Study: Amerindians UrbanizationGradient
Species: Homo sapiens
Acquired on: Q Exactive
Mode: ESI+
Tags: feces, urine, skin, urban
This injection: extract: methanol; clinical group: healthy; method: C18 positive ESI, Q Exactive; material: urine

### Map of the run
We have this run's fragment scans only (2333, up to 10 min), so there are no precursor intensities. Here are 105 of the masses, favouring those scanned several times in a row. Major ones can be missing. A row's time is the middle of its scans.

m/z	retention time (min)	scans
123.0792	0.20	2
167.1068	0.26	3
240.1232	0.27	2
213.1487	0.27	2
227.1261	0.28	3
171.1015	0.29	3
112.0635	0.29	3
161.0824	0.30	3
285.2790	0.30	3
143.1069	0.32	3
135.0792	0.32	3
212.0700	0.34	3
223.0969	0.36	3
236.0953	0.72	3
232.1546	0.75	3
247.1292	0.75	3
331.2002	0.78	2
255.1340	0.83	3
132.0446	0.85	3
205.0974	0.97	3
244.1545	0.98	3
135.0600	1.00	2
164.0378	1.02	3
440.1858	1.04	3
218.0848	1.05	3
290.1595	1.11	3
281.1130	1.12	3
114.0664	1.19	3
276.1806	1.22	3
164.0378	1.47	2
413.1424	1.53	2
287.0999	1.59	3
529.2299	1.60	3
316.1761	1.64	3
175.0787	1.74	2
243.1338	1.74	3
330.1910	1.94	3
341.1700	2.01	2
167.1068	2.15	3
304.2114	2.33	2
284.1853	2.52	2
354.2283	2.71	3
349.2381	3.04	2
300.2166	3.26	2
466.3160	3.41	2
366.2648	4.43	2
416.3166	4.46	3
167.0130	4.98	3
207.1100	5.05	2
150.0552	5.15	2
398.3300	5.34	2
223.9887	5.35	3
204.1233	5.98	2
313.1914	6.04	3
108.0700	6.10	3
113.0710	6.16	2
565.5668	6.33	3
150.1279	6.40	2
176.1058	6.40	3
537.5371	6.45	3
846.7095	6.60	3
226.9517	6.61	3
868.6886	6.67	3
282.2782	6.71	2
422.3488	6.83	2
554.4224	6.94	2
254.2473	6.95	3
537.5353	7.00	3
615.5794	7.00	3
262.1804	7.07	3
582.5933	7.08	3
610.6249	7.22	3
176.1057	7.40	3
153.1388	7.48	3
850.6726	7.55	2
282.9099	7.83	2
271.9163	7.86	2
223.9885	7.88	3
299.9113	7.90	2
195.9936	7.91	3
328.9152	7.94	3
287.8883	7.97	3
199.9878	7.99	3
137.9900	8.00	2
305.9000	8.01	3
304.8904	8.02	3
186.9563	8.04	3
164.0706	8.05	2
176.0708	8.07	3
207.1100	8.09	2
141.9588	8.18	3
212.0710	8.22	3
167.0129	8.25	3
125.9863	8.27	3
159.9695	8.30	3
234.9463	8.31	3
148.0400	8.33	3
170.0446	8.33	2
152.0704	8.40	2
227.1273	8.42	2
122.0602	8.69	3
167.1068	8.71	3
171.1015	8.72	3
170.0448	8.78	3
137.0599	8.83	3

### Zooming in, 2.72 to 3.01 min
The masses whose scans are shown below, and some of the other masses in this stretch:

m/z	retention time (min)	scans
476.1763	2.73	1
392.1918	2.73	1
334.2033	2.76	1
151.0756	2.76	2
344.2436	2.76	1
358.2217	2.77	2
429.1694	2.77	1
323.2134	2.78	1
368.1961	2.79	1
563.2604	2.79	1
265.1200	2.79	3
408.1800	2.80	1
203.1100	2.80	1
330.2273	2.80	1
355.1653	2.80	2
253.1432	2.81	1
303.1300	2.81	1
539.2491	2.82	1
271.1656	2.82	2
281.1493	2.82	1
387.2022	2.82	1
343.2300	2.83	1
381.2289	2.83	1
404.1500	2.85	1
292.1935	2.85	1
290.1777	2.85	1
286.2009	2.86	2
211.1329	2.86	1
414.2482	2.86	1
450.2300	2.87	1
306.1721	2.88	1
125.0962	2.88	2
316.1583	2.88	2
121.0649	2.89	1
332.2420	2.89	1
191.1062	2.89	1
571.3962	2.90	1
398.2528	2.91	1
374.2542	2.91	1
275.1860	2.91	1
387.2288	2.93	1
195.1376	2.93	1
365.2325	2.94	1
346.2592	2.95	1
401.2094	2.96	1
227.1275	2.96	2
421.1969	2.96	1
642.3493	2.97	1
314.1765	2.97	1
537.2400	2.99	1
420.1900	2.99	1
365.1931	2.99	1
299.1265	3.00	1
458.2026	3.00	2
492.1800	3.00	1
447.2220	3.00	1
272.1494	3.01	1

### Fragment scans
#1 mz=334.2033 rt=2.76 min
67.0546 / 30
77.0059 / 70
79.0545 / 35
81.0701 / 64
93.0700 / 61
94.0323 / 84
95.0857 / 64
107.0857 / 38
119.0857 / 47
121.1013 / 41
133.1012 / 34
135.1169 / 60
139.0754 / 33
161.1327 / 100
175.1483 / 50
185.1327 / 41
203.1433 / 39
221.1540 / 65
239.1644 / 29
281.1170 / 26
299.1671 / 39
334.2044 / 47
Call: Losses from the precursor: H2O + NH3 to 299.1671. Ranked ion formulas (unconfirmed): C16H32NO4S+, score 0.59. Top candidate: [M+H]+ of C16H31NO4S. Assuming C16H32NO4S+: fragments: 299.1671 C16H27O3S+, 239.1644 C14H23O3+, 221.1540 C14H21O2+, 203.1433 C14H19O+, 185.1327 C14H17+, 175.1483 C13H19+, 161.1327 C12H17+, 139.0754 C8H11O2+, 135.1169 C10H15+, 133.1012 C10H13+, 121.1013 C9H13+, 119.0857 C9H11+, 107.0857 C8H11+, 95.0857 C7H11+, 94.0323 C2H8NOS+, 93.0700 C7H9+, 81.0701 C6H9+, 79.0545 C6H7+, 77.0059 C2H5OS+, 67.0546 C5H7+. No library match.

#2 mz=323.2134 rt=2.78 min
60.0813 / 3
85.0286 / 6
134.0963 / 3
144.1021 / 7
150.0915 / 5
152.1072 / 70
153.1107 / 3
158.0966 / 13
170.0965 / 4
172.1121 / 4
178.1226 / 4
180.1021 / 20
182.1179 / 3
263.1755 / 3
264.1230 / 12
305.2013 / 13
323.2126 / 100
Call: Low-mass fragments fit 172.1121 C12H14N+, 170.0965 C12H12N+, 158.0966 C11H12N+, 85.0286 C4H5O2+. Ranked ion formulas (unconfirmed): C21H27N2O+, score 0.18. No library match.

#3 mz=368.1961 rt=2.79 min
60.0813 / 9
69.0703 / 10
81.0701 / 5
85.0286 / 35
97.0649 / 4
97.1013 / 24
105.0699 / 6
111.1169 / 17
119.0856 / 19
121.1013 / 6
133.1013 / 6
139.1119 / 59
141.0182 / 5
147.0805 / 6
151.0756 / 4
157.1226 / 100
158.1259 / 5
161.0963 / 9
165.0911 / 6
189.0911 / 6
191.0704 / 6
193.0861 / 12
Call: Low-mass fragments fit 133.1013 C10H13+, 121.1013 C9H13+, 119.0856 C9H11+, 111.1169 C8H15+, 105.0699 C8H9+, 97.1013 C7H13+, 85.0286 C4H5O2+, 81.0701 C6H9+, 69.0703 C5H9+, 60.0813 C3H10N+. Often a marker: 85.0286 (the acylcarnitine marker); isomers are possible. Ranked ion formulas (unconfirmed): C21H26N3O3+, score 0.09. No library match.

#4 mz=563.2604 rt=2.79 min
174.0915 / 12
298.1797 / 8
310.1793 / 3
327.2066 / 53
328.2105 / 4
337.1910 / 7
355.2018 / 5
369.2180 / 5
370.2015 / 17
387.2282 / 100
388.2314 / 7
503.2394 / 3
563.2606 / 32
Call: Ion C28H39N2O10+, likely [M+H]+ of C28H38N2O10; structure open.
Peak formulas, by exact mass: 563.2606 C28H39N2O10+ (precursor); 387.2282 C22H31N2O4+; 370.2015 C22H28NO4+; 369.2180 C22H29N2O3+; 355.2018 C21H27N2O3+; 337.1910 C21H25N2O2+; 327.2066 C20H27N2O2+; 298.1797 C19H24NO2+; 174.0915 C11H12NO+

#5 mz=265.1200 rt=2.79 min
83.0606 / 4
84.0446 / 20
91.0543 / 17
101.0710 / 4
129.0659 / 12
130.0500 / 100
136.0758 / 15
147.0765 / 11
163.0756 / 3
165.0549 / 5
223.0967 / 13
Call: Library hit: Phenylacetylglutamine; C13H16N2O4; [M+H]+; NC(=O)CCC(NC(=O)Cc1ccccc1)C(=O)O.
Peak formulas, by exact mass: 147.0765 C5H11N2O3+; 136.0758 C8H10NO+; 130.0500 C5H8NO3+; 129.0659 C5H9N2O2+; 101.0710 C4H9N2O+; 91.0543 C7H7+ benzyl/tropylium; 84.0446 C4H6NO+; 83.0606 C4H7N2+

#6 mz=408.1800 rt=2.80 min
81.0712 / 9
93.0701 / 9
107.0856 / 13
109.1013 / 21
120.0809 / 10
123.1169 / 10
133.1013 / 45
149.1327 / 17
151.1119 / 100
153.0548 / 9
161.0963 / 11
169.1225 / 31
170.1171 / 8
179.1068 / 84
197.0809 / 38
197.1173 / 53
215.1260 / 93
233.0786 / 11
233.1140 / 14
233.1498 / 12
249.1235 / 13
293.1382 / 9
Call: Formula C17H22FN7O4 ([M+H]+), rings plus double bonds: 10. No structure assigned.
Peak formulas, by exact mass: 293.1382 C9H18FN6O4+; 233.1140 C10H13N6O+; 197.1173 C11H17O3+; 197.0809 C10H13O4+; 179.1068 C11H15O2+; 169.1225 C10H17O2+; 161.0963 C11H13O+; 153.0548 C8H9O3+; 151.1119 C10H15O+; 149.1327 C11H17+; 133.1013 C10H13+; 123.1169 C9H15+; 120.0809 C8H10N+; 109.1013 C8H13+; 107.0856 C8H11+; 93.0701 C7H9+

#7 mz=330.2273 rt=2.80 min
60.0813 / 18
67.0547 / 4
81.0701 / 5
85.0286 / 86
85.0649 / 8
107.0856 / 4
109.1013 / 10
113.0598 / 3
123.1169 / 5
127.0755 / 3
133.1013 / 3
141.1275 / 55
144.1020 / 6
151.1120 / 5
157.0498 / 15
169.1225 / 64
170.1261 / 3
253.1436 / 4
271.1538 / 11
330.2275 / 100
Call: Lipid: CAR 10:1;O (C17H31NO5, [M+H]+). The places of the oxygens and of any double bond are not determined.
Peak formulas, by exact mass: 330.2275 C17H32NO5+ (precursor); 271.1538 C14H23O5+ (loss of C3H9N); 253.1436 C14H21O4+; 169.1225 C10H17O2+; 157.0498 C7H9O4+; 151.1120 C10H15O+; 144.1020 C7H14NO2+; 141.1275 C9H17O+; 123.1169 C9H15+; 109.1013 C8H13+; 107.0856 C8H11+; 85.0649 C5H9O+; 85.0286 C4H5O2+; 81.0701 C6H9+; 67.0547 C5H7+; 60.0813 C3H10N+

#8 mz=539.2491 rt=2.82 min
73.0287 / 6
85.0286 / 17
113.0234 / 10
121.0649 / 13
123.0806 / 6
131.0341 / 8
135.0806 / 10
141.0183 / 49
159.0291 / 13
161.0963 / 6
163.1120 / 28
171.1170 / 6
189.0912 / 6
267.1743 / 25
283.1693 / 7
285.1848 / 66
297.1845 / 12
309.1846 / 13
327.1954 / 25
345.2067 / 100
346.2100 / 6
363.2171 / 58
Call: [M+H]+ of C27H38O11; a weak lead is cortisol 21-glucuronide, CC12CCC(=O)C=C1CCC1C2C(O)CC2(C)C1CCC2(O)C(=O)COC1OC(C(=O)O)C(O)C(O)C1O or something close to it. Class: Steroids and steroid derivatives.
Chance of each structure for C27H38O11 [M+H]+: cortisol 21-glucuronide, CC12CCC(=O)C=C1CCC1C2C(O)CC2(C)C1CCC2(O)C(=O)COC1OC(C(=O)O)C(O)C(O)C1O 0.23; CC12CCC(=O)C=C1CCC1C2C(O)CC2(C)C1CCC2(O)C(=O)COC(=O)C1OC(O)C(O)C(O)C1O 0.19; none of these 0.58
Peak formulas, by exact mass: 363.2171 C21H31O5+; 345.2067 C21H29O4+; 327.1954 C21H27O3+; 309.1846 C21H25O2+; 297.1845 C20H25O2+; 285.1848 C19H25O2+; 283.1693 C19H23O2+; 267.1743 C19H23O+; 189.0912 C12H13O2+; 171.1170 C13H15+; 163.1120 C11H15O+; 161.0963 C11H13O+; 159.0291 C6H7O5+; 141.0183 C6H5O4+; 135.0806 C9H11O+; 131.0341 C5H7O4+; 123.0806 C8H11O+; 121.0649 C8H9O+; 113.0234 C5H5O3+; 85.0286 C4H5O2+; 73.0287 C3H5O2+

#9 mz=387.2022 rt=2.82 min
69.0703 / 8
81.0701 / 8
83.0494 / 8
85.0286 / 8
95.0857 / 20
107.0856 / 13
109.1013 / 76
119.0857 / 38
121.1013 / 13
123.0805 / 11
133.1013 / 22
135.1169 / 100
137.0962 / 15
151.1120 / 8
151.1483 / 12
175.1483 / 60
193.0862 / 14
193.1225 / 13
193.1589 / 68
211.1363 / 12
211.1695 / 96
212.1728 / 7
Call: Ion C19H31O8+, likely [M+H]+ of C19H30O8; structure open.
Peak formulas, by exact mass: 211.1695 C13H23O2+; 193.1589 C13H21O+; 193.1225 C12H17O2+; 193.0862 C11H13O3+; 175.1483 C13H19+; 151.1483 C11H19+; 151.1120 C10H15O+; 137.0962 C9H13O+; 135.1169 C10H15+; 133.1013 C10H13+; 123.0805 C8H11O+; 121.1013 C9H13+; 119.0857 C9H11+; 109.1013 C8H13+; 107.0856 C8H11+; 95.0857 C7H11+; 85.0286 C4H5O2+; 83.0494 C5H7O+; 81.0701 C6H9+; 69.0703 C5H9+

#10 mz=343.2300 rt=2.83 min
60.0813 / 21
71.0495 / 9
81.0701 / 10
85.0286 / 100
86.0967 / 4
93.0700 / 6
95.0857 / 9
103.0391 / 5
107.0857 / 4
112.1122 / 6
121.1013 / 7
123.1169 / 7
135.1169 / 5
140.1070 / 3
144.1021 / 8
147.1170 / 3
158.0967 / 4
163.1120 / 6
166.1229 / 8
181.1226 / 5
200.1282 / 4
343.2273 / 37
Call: Low-mass fragments fit 135.1169 C10H15+, 123.1169 C9H15+, 121.1013 C9H13+, 112.1122 C7H14N+, 95.0857 C7H11+, 93.0700 C7H9+, 85.0286 C4H5O2+, 81.0701 C6H9+, 71.0495 C4H7O+, 60.0813 C3H10N+. Often a marker: 85.0286 (the acylcarnitine marker); isomers are possible. Formula: undetermined. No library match.

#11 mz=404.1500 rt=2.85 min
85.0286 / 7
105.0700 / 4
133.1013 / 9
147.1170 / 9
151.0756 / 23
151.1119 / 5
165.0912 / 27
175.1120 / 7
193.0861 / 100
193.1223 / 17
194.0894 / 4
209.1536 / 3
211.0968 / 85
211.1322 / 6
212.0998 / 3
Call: Ranked ion formulas (unconfirmed): C24H22NO5+, score 0.64. Assuming C24H22NO5+: fragment formulas: 211.0968 C11H15O4+, 193.0861 C11H13O3+, 175.1120 C12H15O+, 165.0912 C10H13O2+, 151.1119 C10H15O+, 151.0756 C9H11O2+, 147.1170 C11H15+, 133.1013 C10H13+, 85.0286 C4H5O2+. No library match.

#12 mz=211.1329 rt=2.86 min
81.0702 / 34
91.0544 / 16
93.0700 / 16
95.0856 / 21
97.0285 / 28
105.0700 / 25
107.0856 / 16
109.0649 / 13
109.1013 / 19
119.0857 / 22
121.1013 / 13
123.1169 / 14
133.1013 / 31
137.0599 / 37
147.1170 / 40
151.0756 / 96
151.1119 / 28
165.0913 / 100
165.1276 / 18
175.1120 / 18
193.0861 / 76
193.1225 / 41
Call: The ion is C12H19O3+.
Peak formulas, by exact mass: 193.1225 C12H17O2+ (loss of H2O); 175.1120 C12H15O+ (loss of 2 H2O); 165.1276 C11H17O+ (loss of CH2O2); 165.0913 C10H13O2+ (loss of C2H6O); 151.1119 C10H15O+ (loss of C2H4O2); 151.0756 C9H11O2+ (loss of C3H8O); 147.1170 C11H15+ (loss of CH2O2 + H2O); 137.0599 C8H9O2+ (loss of C4H10O); 133.1013 C10H13+ (loss of C2H6O3); 123.1169 C9H15+ (loss of C3H4O3); 121.1013 C9H13+ (loss of C3H6O3); 119.0857 C9H11+ (loss of C3H8O3); 109.1013 C8H13+; 109.0649 C7H9O+; 107.0856 C8H11+; 105.0700 C8H9+; 97.0285 C5H5O2+; 95.0856 C7H11+; 93.0700 C7H9+; 91.0544 C7H7+; 81.0702 C6H9+

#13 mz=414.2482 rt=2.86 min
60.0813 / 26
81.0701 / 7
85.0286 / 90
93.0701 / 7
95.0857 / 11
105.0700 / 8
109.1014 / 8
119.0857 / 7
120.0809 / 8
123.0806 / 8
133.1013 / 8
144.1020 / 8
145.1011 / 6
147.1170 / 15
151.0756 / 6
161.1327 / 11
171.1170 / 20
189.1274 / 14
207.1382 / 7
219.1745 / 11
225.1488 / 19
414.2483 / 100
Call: Ion C21H36NO7+, likely [M+H]+ of C21H35NO7; structure open.
Peak formulas, by exact mass: 414.2483 C21H36NO7+ (precursor); 225.1488 C13H21O3+; 219.1745 C15H23O+; 207.1382 C13H19O2+; 189.1274 C13H17O+; 171.1170 C13H15+; 161.1327 C12H17+; 151.0756 C9H11O2+; 147.1170 C11H15+; 145.1011 C11H13+; 144.1020 C7H14NO2+; 133.1013 C10H13+; 123.0806 C8H11O+; 120.0809 C8H10N+; 119.0857 C9H11+; 109.1014 C8H13+; 105.0700 C8H9+; 95.0857 C7H11+; 93.0701 C7H9+; 85.0286 C4H5O2+; 81.0701 C6H9+; 60.0813 C3H10N+

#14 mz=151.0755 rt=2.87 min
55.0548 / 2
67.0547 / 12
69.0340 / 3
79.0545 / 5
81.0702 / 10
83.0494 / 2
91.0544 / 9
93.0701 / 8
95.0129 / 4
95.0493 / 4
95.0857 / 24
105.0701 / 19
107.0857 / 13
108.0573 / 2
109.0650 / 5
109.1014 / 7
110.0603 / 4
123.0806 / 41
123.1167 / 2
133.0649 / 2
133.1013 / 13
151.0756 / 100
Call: The ion is C9H11O2+.
Peak formulas, by exact mass: 151.0756 C9H11O2+ (precursor); 133.0649 C9H9O+ (loss of H2O); 123.0806 C8H11O+ (loss of CO); 109.0650 C7H9O+ (loss of C2H2O); 107.0857 C8H11+ (loss of CO2); 105.0701 C8H9+ (loss of CH2O2); 95.0857 C7H11+ (loss of C2O2); 95.0493 C6H7O+ (loss of C3H4O); 95.0129 C5H3O2+ (loss of C4H8); 93.0701 C7H9+ (loss of C2H2O2); 91.0544 C7H7+ (loss of C2H4O2); 83.0494 C5H7O+ (loss of C4H4O); 81.0702 C6H9+ (loss of C3H2O2); 79.0545 C6H7+ (loss of C3H4O2); 69.0340 C4H5O+ (loss of C5H6O); 67.0547 C5H7+ (loss of C4H4O2); 55.0548 C4H7+ (loss of C5H4O2)

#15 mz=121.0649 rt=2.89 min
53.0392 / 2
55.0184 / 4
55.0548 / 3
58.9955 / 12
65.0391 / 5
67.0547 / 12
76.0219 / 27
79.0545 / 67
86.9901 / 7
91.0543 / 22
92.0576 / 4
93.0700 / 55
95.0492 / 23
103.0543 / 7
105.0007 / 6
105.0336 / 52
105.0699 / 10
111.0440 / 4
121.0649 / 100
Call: The ion is C8H9O+.
Peak formulas, by exact mass: 121.0649 C8H9O+ (precursor); 105.0336 C7H5O+ (loss of CH4); 103.0543 C8H7+ (loss of H2O); 95.0492 C6H7O+ (loss of C2H2); 93.0700 C7H9+ (loss of CO); 91.0543 C7H7+ (loss of CH2O); 79.0545 C6H7+ (loss of C2H2O); 67.0547 C5H7+ (loss of C3H2O); 65.0391 C5H5+ (loss of C3H4O); 55.0548 C4H7+ (loss of C4H2O); 55.0184 C3H3O+ (loss of C5H6)

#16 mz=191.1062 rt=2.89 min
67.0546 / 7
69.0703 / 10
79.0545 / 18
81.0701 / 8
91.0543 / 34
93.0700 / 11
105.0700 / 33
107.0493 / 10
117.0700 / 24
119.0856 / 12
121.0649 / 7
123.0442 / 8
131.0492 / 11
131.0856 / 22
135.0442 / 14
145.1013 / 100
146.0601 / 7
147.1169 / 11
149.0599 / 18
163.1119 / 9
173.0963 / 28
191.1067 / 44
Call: Level 3: C12H14O2 | [M+H]+ | CCC=Cc1oc(O)c2c1CCC=C2 or isomer.
Peak formulas, by exact mass: 191.1067 C12H15O2+ (precursor); 173.0963 C12H13O+ (loss of H2O); 163.1119 C11H15O+ (loss of CO); 149.0599 C9H9O2+ (loss of C3H6); 145.1013 C11H13+ (loss of CH2O2); 135.0442 C8H7O2+ (loss of C4H8); 131.0856 C10H11+ (loss of C2H4O2); 131.0492 C9H7O+ (loss of C3H8O); 121.0649 C8H9O+ (loss of C4H6O); 119.0856 C9H11+ (loss of C3H4O2); 117.0700 C9H9+ (loss of C3H6O2); 107.0493 C7H7O+ (loss of C5H8O); 105.0700 C8H9+ (loss of C4H6O2); 93.0700 C7H9+ (loss of C5H6O2); 91.0543 C7H7+; 81.0701 C6H9+; 79.0545 C6H7+; 67.0546 C5H7+

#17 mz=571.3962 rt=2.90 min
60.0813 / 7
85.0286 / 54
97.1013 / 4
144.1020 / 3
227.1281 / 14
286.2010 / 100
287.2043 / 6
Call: The ion is C30H55N2O8+.
Peak formulas, by exact mass: 286.2010 C15H28NO4+; 227.1281 C12H19O4+; 85.0286 C4H5O2+; 60.0813 C3H10N+

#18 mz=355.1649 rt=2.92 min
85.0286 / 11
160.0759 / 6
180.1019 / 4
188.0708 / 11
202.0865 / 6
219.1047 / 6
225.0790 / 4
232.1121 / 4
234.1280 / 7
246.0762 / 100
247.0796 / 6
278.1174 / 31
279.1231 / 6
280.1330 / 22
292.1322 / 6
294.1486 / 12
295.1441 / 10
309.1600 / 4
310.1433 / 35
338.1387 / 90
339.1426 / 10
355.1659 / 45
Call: Ion formula probably C20H23N2O4+.
Peak formulas, by exact mass: 355.1659 C20H23N2O4+ (precursor); 338.1387 C20H20NO4+ (loss of NH3); 310.1433 C19H20NO3+ (loss of CH3NO); 295.1441 C18H19N2O2+ (loss of C2H4O2); 294.1486 C19H20NO2+ (loss of CH3NO2); 292.1322 C19H18NO2+ (loss of CH5NO2); 280.1330 C18H18NO2+ (loss of C2H5NO2); 278.1174 C18H16NO2+ (loss of C2H7NO2); 246.0762 C13H12NO4+; 234.1280 C17H16N+; 202.0865 C12H12NO2+; 188.0708 C11H10NO2+; 180.1019 C10H14NO2+; 160.0759 C10H10NO+; 85.0286 C4H5O2+

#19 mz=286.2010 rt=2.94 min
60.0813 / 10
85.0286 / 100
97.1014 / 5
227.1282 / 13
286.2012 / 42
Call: The ion is C15H28NO4+. Class: Fatty Acyls.
Peak formulas, by exact mass: 286.2012 C15H28NO4+ (precursor); 227.1282 C12H19O4+ (loss of C3H9N); 97.1014 C7H13+; 85.0286 C4H5O2+; 60.0813 C3H10N+

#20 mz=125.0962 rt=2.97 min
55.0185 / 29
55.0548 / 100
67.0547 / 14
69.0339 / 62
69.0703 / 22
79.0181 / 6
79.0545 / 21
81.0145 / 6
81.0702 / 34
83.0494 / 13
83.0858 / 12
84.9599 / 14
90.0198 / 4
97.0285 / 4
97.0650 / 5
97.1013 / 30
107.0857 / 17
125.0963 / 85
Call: The ion is C8H13O+.
Peak formulas, by exact mass: 125.0963 C8H13O+ (precursor); 107.0857 C8H11+ (loss of H2O); 97.1013 C7H13+ (loss of CO); 97.0650 C6H9O+ (loss of C2H4); 83.0858 C6H11+ (loss of C2H2O); 83.0494 C5H7O+ (loss of C3H6); 81.0702 C6H9+ (loss of C2H4O); 79.0545 C6H7+ (loss of C2H6O); 69.0703 C5H9+ (loss of C3H4O); 69.0339 C4H5O+ (loss of C4H8); 67.0547 C5H7+ (loss of C3H6O); 55.0548 C4H7+ (loss of C4H6O); 55.0185 C3H3O+ (loss of C5H10)

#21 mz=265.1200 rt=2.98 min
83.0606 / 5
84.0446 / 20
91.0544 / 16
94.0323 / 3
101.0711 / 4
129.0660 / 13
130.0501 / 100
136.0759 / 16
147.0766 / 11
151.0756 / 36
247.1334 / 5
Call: Tentative: Phenylacetylglutamine (C13H16N2O4, [M+H]+), NC(=O)CCC(NC(=O)Cc1ccccc1)C(=O)O, or a close isomer. Class: Carboxylic acids and derivatives.
Peak formulas, by exact mass: 147.0766 C5H11N2O3+; 136.0759 C8H10NO+; 130.0501 C5H8NO3+; 129.0660 C5H9N2O2+; 101.0711 C4H9N2O+; 91.0544 C7H7+; 84.0446 C4H6NO+; 83.0606 C4H7N2+

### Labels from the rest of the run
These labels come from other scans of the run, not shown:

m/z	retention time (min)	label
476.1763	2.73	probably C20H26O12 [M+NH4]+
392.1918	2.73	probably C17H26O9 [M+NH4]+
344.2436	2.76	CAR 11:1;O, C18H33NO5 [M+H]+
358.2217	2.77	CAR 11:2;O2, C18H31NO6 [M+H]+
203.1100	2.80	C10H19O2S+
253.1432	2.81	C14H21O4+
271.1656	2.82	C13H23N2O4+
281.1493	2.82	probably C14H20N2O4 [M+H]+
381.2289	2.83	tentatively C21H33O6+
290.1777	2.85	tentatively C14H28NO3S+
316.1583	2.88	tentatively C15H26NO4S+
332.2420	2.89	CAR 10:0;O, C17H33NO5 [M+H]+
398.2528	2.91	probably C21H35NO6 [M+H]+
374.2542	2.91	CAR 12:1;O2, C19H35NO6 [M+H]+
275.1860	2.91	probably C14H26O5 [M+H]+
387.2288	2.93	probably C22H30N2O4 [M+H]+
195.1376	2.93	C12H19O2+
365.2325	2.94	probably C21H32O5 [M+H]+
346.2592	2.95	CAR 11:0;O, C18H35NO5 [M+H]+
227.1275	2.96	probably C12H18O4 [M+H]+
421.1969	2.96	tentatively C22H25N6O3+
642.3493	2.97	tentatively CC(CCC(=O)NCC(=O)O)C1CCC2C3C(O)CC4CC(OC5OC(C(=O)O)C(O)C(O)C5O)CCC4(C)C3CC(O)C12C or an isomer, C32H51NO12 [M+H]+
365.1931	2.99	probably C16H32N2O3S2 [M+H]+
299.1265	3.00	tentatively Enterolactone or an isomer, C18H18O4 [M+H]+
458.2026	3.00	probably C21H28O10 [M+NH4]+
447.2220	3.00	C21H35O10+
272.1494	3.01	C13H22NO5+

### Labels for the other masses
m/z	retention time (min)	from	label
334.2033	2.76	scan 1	no label
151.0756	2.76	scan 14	C9H11O2+
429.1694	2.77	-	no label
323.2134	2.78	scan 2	no label
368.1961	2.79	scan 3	no label
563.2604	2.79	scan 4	probably C28H38N2O10 [M+H]+
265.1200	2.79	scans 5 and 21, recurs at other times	putatively Phenylacetylglutamine, C13H16N2O4 [M+H]+ (perhaps background, or a peak's tail)
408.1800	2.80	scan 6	probably C17H22FN7O4 [M+H]+
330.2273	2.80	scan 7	CAR 10:1;O, C17H31NO5 [M+H]+
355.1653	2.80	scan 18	tentatively C20H23N2O4+
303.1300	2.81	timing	probably [M+Na]+ of the molecule that gives 281.1493 (C14H20N2O4)
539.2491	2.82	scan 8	tentatively cortisol 21-glucuronide or an isomer, C27H38O11 [M+H]+
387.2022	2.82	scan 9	probably C19H30O8 [M+H]+
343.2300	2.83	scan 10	no label
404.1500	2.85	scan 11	no label
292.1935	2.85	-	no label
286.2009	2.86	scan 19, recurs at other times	C15H28NO4+ (perhaps background, or a peak's tail)
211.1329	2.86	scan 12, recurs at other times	C12H19O3+ (perhaps background, or a peak's tail)
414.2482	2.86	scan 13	probably C21H35NO7 [M+H]+
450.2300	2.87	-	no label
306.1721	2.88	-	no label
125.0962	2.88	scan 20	C8H13O+
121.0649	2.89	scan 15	C8H9O+
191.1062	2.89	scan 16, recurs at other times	tentatively CCC=Cc1oc(O)c2c1CCC=C2 or an isomer, C12H14O2 [M+H]+ (perhaps background, or a peak's tail)
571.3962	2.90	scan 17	C30H55N2O8+
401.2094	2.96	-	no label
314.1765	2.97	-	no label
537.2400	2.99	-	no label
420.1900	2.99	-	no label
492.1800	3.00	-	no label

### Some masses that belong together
- At 2.82 min, 2 masses probably come from one molecule, C14H20N2O4: 281.1493 [M+H]+ and 303.1300 [M+Na]+.